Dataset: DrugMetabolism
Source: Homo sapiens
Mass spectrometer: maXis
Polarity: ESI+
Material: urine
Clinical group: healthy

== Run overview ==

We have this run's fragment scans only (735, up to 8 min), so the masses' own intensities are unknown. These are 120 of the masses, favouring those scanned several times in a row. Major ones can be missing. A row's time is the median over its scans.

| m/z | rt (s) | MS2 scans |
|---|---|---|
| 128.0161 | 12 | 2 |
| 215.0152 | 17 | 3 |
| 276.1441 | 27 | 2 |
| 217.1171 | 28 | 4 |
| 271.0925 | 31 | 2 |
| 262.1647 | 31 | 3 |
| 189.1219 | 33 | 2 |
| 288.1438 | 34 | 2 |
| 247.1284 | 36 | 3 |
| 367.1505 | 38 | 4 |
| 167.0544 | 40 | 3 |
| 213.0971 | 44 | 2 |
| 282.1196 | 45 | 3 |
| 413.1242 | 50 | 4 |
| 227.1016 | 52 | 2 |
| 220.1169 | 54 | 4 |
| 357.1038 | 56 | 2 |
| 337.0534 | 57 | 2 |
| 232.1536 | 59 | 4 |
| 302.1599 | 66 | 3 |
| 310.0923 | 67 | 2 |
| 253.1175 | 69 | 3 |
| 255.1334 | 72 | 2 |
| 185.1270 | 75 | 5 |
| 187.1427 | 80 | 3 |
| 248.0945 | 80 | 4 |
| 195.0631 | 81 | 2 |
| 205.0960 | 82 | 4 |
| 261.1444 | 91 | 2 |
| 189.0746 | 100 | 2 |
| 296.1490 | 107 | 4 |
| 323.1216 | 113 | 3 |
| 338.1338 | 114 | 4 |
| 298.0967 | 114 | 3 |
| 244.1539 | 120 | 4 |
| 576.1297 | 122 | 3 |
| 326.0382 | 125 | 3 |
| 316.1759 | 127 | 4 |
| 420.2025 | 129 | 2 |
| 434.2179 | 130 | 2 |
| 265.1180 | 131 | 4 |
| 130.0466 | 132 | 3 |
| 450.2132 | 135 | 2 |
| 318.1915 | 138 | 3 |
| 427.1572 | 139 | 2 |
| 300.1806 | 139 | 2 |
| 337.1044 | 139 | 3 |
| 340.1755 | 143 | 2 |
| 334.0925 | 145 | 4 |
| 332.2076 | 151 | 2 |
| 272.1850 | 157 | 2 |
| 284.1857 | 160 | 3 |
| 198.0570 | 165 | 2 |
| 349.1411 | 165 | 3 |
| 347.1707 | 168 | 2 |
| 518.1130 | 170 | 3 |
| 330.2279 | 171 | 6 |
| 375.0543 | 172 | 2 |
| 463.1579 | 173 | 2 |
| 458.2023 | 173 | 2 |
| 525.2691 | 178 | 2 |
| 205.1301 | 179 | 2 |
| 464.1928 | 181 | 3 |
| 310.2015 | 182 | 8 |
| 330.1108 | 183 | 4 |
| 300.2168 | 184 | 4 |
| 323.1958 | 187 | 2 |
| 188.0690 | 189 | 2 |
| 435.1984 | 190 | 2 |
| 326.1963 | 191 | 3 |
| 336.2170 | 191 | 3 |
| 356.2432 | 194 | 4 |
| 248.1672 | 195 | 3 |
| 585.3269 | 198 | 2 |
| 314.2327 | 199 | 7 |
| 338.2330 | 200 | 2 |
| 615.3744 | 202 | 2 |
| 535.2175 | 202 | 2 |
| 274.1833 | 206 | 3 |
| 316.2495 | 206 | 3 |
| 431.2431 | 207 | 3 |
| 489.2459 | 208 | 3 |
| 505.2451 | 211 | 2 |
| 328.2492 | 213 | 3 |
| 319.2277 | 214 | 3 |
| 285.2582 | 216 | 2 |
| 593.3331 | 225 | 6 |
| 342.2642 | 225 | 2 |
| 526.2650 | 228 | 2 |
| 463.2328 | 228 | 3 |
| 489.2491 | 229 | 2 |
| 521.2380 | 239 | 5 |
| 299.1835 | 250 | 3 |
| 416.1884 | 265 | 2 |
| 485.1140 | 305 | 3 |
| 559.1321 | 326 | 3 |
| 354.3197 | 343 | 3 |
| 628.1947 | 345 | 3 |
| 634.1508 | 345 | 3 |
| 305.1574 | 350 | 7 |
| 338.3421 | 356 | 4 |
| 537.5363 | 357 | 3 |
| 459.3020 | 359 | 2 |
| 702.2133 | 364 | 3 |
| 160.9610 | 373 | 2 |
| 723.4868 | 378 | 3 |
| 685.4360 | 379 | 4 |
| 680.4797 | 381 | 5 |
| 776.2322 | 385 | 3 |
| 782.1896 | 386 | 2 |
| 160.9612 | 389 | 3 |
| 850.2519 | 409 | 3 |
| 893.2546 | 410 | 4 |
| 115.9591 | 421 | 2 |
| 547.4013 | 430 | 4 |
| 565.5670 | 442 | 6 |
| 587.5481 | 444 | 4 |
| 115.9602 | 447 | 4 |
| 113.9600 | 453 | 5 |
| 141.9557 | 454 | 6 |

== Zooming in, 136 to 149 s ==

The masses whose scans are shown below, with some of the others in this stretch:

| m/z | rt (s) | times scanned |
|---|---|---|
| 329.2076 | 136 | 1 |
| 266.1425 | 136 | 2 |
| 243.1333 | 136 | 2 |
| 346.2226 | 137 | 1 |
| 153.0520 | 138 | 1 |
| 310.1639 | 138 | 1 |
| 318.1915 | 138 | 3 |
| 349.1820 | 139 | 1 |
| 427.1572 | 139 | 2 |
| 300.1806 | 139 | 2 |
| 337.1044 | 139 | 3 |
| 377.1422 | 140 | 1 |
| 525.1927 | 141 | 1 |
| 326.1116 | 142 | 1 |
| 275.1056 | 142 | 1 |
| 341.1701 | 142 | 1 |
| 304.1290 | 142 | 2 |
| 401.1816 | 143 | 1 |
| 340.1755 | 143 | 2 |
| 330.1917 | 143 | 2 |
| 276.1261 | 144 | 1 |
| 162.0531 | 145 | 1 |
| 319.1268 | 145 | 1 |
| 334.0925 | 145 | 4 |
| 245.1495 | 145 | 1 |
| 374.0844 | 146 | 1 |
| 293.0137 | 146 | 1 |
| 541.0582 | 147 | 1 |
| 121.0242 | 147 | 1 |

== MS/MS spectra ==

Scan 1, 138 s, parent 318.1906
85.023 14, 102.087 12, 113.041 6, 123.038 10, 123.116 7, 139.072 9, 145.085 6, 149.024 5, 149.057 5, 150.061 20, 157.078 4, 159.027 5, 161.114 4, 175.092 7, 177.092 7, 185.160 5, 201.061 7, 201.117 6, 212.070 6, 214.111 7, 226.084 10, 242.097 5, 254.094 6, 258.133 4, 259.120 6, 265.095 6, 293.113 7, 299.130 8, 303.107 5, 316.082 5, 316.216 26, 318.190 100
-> Tentative composition C15H28NO6+. A better scan would help confirm this.

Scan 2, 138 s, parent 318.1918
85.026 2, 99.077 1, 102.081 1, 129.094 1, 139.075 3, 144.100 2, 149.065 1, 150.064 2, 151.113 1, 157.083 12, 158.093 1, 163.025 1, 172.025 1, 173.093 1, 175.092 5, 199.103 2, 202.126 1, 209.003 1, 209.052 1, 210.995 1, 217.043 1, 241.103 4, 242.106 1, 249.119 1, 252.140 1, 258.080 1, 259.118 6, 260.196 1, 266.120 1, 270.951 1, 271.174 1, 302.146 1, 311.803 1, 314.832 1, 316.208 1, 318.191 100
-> Likely formula C15H27NO6 ([M+H]+, ion C15H28NO6+).

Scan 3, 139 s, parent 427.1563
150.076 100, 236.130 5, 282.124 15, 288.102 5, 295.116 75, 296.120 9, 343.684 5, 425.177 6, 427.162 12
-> Tentative composition C16H23N6O8+.
Possible structures for C16H22N6O8 [M+H]+ (probability):
CC(O)C(NC(=O)N(C)c1ncnc2c1ncn2C1OC(CO)C(O)C1O)C(=O)O 38%
CN(C(=O)NC1OCC(O)C1O)c1ncnc2c1ncn2C1OC(CO)C(O)C1O 14%
CC(O)C(NC(=O)NCc1ncnc2c1ncn2C1OC(CO)C(O)C1O)C(=O)O 3%
something else 45%
Fragment ions:
236.130 C13H18NO3+

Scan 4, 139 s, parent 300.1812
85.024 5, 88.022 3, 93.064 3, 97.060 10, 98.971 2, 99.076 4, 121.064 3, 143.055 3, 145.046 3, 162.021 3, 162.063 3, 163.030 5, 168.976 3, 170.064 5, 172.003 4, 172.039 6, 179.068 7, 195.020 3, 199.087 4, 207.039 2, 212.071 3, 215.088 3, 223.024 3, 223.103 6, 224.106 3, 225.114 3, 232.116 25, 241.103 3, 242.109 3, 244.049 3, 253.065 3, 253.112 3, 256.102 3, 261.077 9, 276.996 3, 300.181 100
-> Tentative composition C15H26NO5+. Another ion of the same compound would help confirm this.

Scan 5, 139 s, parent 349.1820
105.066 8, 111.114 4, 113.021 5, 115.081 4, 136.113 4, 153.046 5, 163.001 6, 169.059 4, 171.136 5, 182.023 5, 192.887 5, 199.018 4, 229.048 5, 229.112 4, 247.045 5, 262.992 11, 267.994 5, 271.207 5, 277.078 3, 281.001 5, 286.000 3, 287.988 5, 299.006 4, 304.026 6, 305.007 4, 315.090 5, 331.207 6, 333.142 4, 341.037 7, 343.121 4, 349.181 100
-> Tentative composition C14H30NaO8+. Another ion of the same compound would help confirm this.

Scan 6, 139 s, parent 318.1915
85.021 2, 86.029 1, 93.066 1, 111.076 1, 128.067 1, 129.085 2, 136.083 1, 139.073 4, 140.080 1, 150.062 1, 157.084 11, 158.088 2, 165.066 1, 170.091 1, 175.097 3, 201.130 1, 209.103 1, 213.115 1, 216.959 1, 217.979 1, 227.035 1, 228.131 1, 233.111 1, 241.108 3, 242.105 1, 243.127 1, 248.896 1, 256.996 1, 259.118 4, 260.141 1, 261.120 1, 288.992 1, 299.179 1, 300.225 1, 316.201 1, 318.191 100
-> Tentative composition C15H28NO6+. A better scan would help confirm this.
Fragment ions:
157.084 C8H13O3+
175.097 C8H15O4+
209.103 C8H17O6+
241.108 C12H17O5+
259.118 C12H19O6+ (loss of C3H9N)
318.191 C15H28NO6+ (precursor)

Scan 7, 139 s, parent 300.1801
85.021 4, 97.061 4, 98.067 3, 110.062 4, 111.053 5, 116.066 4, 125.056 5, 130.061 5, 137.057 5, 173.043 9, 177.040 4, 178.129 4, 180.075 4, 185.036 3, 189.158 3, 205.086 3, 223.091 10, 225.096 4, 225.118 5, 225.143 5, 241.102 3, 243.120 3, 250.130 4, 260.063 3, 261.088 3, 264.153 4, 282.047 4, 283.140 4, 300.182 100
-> Tentative composition C15H26NO5+. Another ion of the same compound would help confirm this.

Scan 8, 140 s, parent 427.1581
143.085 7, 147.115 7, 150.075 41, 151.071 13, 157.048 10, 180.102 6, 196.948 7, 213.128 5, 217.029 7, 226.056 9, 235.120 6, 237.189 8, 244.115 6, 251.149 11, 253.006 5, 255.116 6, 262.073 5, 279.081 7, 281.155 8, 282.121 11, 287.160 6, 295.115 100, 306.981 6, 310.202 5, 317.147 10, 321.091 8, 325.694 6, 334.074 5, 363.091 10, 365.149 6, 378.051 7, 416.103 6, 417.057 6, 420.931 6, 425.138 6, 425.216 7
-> Tentative composition C16H23N6O8+.
Possible structures for C16H22N6O8 [M+H]+ (probability):
CC(O)C(NC(=O)N(C)c1ncnc2c1ncn2C1OC(CO)C(O)C1O)C(=O)O 48%
something else 52%
Fragment ions:
143.085 C11H11+
147.115 C11H15+
150.075 C5H12NO4+
180.102 C10H14NO2+
253.006 C9H5N2O7+
255.116 C8H19N2O7+
262.073 C14H8N5O+
295.115 C11H15N6O4+
321.091 C12H13N6O5+
334.074 C13H12N5O6+
363.091 C15H15N4O7+

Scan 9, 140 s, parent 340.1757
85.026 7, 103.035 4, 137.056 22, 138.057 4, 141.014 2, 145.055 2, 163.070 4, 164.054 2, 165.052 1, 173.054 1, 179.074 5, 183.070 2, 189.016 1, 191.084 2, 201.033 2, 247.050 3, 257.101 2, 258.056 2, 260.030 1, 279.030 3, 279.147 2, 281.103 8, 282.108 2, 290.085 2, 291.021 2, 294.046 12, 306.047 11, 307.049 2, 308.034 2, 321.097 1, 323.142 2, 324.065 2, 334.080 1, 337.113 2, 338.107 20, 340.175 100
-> Elutes with scan 2, and the two masses fit one molecule, C15H27NO6, as [M+H]+ there and [M+Na]+ here. Going by this scan only: Tentative composition C17H26NO6+. A better scan would help confirm this.

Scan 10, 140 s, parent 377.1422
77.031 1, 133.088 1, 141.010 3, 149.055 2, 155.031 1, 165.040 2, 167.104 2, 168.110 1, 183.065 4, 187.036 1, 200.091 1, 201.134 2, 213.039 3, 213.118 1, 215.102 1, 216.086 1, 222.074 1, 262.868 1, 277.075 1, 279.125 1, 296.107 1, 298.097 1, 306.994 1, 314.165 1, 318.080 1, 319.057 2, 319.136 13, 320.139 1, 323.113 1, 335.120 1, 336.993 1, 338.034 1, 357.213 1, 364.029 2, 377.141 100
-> Tentatively Riboflavin, Cc1cc2nc3c(=O)[nH]c(=O)nc-3n(CC(O)C(O)C(O)CO)c2cc1C (C17H20N4O6, [M+H]+). A better scan would help confirm this.
Possible structures for C17H20N4O6 [M+H]+ (probability):
Riboflavin, Cc1cc2nc3c(=O)[nH]c(=O)nc-3n(CC(O)C(O)C(O)CO)c2cc1C 67%
Cc1cc2nc3[nH]c(=O)n(CC(O)C(O)C(O)CO)c(=O)c3nc2cc1C 5%
Cc1ccc2c(nc3c(=O)[nH]c(=O)nc-3n2CC(O)C(O)C(O)CO)c1C 4%
something else 24%
Fragment ions:
149.055 C4H9N2O4+
187.036 C6H7N2O5+
200.091 C9H14NO4+
215.102 C9H15N2O4+
216.086 C9H14NO5+
222.074 C11H12NO4+
279.125 C16H15N4O+
319.136 C15H19N4O4+ (loss of C2H2O2)
323.113 C17H15N4O3+ (loss of 3 H2O)
335.120 C16H19N2O6+ (loss of CH2N2)
377.141 C17H21N4O6+ (precursor)

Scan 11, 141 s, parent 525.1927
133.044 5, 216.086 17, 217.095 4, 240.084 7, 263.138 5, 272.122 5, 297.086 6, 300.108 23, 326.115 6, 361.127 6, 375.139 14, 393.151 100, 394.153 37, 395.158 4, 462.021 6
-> Tentative composition C21H29N6O10+. A better scan would help confirm this.
Possible structures for C21H28N6O10 [M+H]+ (probability):
COC(=O)NC(C(=O)OC)C(O)Cc1c(C)nc2n(C)c3c(ncn3C3OC(CO)C(O)C3O)c(=O)n12 25%
COC(=O)NC(CCc1c(CO)nc2n(C)c3c(ncn3C3OC(CO)C(O)C3O)c(=O)n12)C(=O)OC (in silico) 4%
something else 71%
Fragment ions:
263.138 C14H19N2O3+
272.122 C11H18N3O5+
297.086 C16H13N2O4+
393.151 C16H21N6O6+

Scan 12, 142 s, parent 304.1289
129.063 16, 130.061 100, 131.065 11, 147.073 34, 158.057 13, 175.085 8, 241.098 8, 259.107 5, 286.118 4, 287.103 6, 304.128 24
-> Tentatively indol-3-ylacetylglutamine, NC(=O)CCC(NC(=O)Cc1c[nH]c2ccccc12)C(=O)O (C15H17N3O4, [M+H]+). Likely class: Carboxylic acids and derivatives.
Possible structures for C15H17N3O4 [M+H]+ (probability):
indol-3-ylacetylglutamine, NC(=O)CCC(NC(=O)Cc1c[nH]c2ccccc12)C(=O)O 66%
NC(=O)CCC(NC(=O)Cc1cc2ccccc2[nH]1)C(=O)O 5%
something else 29%
Fragment ions:
130.061 C4H8N3O2+
175.085 C10H11N2O+
241.098 C14H13N2O2+ (loss of CH5NO2)
259.107 C14H15N2O3+ (loss of CH3NO)
286.118 C15H16N3O3+ (loss of H2O)
287.103 C15H15N2O4+ (loss of NH3)
304.128 C15H18N3O4+ (precursor)

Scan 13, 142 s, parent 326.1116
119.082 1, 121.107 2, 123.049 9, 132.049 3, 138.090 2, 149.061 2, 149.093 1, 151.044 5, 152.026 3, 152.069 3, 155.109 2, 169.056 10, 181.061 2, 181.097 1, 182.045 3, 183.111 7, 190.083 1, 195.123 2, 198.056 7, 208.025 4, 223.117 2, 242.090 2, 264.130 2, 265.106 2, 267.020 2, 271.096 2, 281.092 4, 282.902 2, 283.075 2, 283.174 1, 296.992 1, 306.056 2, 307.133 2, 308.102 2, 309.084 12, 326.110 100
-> Appears at about the same time as scan 12, and together they fit one molecule, C15H17N3O4, as [M+H]+ there and [M+Na]+ here. The ion is then C15H17N3NaO4+.
Fragment ions:
138.090 C8H12NO+
182.045 C8H8NO4+
183.111 C9H15N2O2+
198.056 C12H8NO2+
223.117 C13H16N2Na+
308.102 C15H15N3NaO3+ (loss of H2O)
309.084 C15H14N2NaO4+ (loss of NH3)
326.110 C15H17N3NaO4+ (precursor)

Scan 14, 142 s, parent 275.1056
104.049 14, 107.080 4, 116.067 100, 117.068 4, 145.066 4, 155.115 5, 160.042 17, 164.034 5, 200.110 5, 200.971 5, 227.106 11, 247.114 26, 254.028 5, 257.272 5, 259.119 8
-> Ion formula C11H19N2O4S+; adduct and structure open. A better scan would help confirm this. Some main peaks are unassigned, so the spectrum may be mixed.

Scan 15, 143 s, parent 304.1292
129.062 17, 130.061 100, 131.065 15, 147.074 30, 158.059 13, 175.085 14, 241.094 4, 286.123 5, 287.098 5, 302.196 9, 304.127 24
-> Tentatively indol-3-ylacetylglutamine, NC(=O)CCC(NC(=O)Cc1c[nH]c2ccccc12)C(=O)O (C15H17N3O4, [M+H]+). Likely class: Carboxylic acids and derivatives.
Possible structures for C15H17N3O4 [M+H]+ (probability):
indol-3-ylacetylglutamine, NC(=O)CCC(NC(=O)Cc1c[nH]c2ccccc12)C(=O)O 66%
NC(=O)CCC(NC(=O)Cc1cc2ccccc2[nH]1)C(=O)O 5%
something else 29%
Fragment ions:
130.061 C4H8N3O2+
158.059 C10H8NO+
175.085 C10H11N2O+
241.094 C14H13N2O2+ (loss of CH5NO2)
304.127 C15H18N3O4+ (precursor)

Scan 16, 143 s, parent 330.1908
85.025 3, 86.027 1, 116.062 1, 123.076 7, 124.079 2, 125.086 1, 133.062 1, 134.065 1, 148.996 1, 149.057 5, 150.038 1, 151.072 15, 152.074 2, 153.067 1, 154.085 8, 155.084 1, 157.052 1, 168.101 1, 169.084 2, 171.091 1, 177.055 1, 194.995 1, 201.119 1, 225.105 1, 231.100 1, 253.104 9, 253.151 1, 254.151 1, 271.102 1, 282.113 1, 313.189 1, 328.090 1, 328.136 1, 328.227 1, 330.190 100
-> Tentative composition C16H28NO6+. Another ion of the same compound would help confirm this.

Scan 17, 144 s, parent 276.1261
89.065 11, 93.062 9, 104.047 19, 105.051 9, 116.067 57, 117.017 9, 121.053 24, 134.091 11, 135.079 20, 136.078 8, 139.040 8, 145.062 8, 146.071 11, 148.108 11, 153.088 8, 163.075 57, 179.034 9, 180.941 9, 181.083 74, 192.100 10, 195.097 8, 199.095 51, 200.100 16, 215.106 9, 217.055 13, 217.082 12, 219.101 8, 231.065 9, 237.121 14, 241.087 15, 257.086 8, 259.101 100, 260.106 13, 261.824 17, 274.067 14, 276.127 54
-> Ion formula C12H22NO4S+; adduct and structure open. A better scan would help confirm this.
Fragment ions:
117.017 C4H5O4+
135.079 C9H11O+
139.040 C4H11O3S+
163.075 C10H11O2+
181.083 C10H13O3+
192.100 C11H14NO2+
199.095 C10H15O4+ (loss of C2H7NS)
231.065 C10H15O4S+ (loss of C2H7N)
241.087 C12H17O3S+ (loss of H2O + NH3)
259.101 C12H19O4S+ (loss of NH3)
276.127 C12H22NO4S+ (precursor)

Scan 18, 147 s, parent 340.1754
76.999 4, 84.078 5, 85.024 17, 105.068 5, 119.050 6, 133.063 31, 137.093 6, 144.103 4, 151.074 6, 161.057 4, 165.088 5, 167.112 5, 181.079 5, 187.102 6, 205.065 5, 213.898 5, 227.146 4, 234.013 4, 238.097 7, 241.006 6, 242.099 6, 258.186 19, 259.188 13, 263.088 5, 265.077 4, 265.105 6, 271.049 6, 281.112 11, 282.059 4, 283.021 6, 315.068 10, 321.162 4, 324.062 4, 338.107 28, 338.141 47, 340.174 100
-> Comes out with scan 2, and together they fit one molecule, C15H27NO6, as [M+H]+ there and [M+Na]+ here. From this scan alone: Tentative composition C17H26NO6+. A better scan would help confirm this.

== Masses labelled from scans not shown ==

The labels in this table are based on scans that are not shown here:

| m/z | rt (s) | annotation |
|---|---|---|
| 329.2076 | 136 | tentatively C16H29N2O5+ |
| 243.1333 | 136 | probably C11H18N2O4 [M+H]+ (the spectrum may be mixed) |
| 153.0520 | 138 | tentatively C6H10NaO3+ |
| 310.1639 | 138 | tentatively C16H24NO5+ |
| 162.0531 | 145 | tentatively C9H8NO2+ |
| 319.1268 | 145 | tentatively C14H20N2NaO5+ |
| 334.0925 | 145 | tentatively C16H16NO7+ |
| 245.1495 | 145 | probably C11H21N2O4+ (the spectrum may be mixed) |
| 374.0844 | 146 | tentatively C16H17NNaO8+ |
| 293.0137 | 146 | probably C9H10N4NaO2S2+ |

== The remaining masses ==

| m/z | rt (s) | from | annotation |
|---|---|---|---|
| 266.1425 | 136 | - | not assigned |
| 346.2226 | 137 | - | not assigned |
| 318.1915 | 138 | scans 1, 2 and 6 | probably C15H27NO6 [M+H]+ |
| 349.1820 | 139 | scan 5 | tentatively C14H30NaO8+ |
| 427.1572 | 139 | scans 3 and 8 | tentatively C16H23N6O8+ |
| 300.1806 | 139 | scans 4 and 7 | tentatively C15H26NO5+ |
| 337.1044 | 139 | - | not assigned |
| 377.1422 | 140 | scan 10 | tentatively Riboflavin, C17H20N4O6 [M+H]+ |
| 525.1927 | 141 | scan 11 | tentatively C21H29N6O10+ |
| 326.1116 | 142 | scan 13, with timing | probably [M+Na]+ of the molecule that gives 304.1290 (tentatively indol-3-ylacetylglutamine) |
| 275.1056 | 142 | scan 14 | probably C11H19N2O4S+ (the spectrum may be mixed) |
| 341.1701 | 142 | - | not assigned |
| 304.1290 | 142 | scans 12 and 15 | tentatively indol-3-ylacetylglutamine, C15H17N3O4 [M+H]+ |
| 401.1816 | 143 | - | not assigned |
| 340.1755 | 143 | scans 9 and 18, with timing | tentatively C17H26NO6+, though it may just be [M+Na]+ of the molecule that gives 318.1915 (C15H27NO6) |
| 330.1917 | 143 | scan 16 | tentatively C16H28NO6+ |
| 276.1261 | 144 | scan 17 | probably C12H22NO4S+ |
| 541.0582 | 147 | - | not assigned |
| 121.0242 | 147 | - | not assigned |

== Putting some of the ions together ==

- At 142 s, 2 masses probably come from one molecule, tentatively indol-3-ylacetylglutamine (C15H17N3O4): 304.1290 [M+H]+ and 326.1116 [M+Na]+.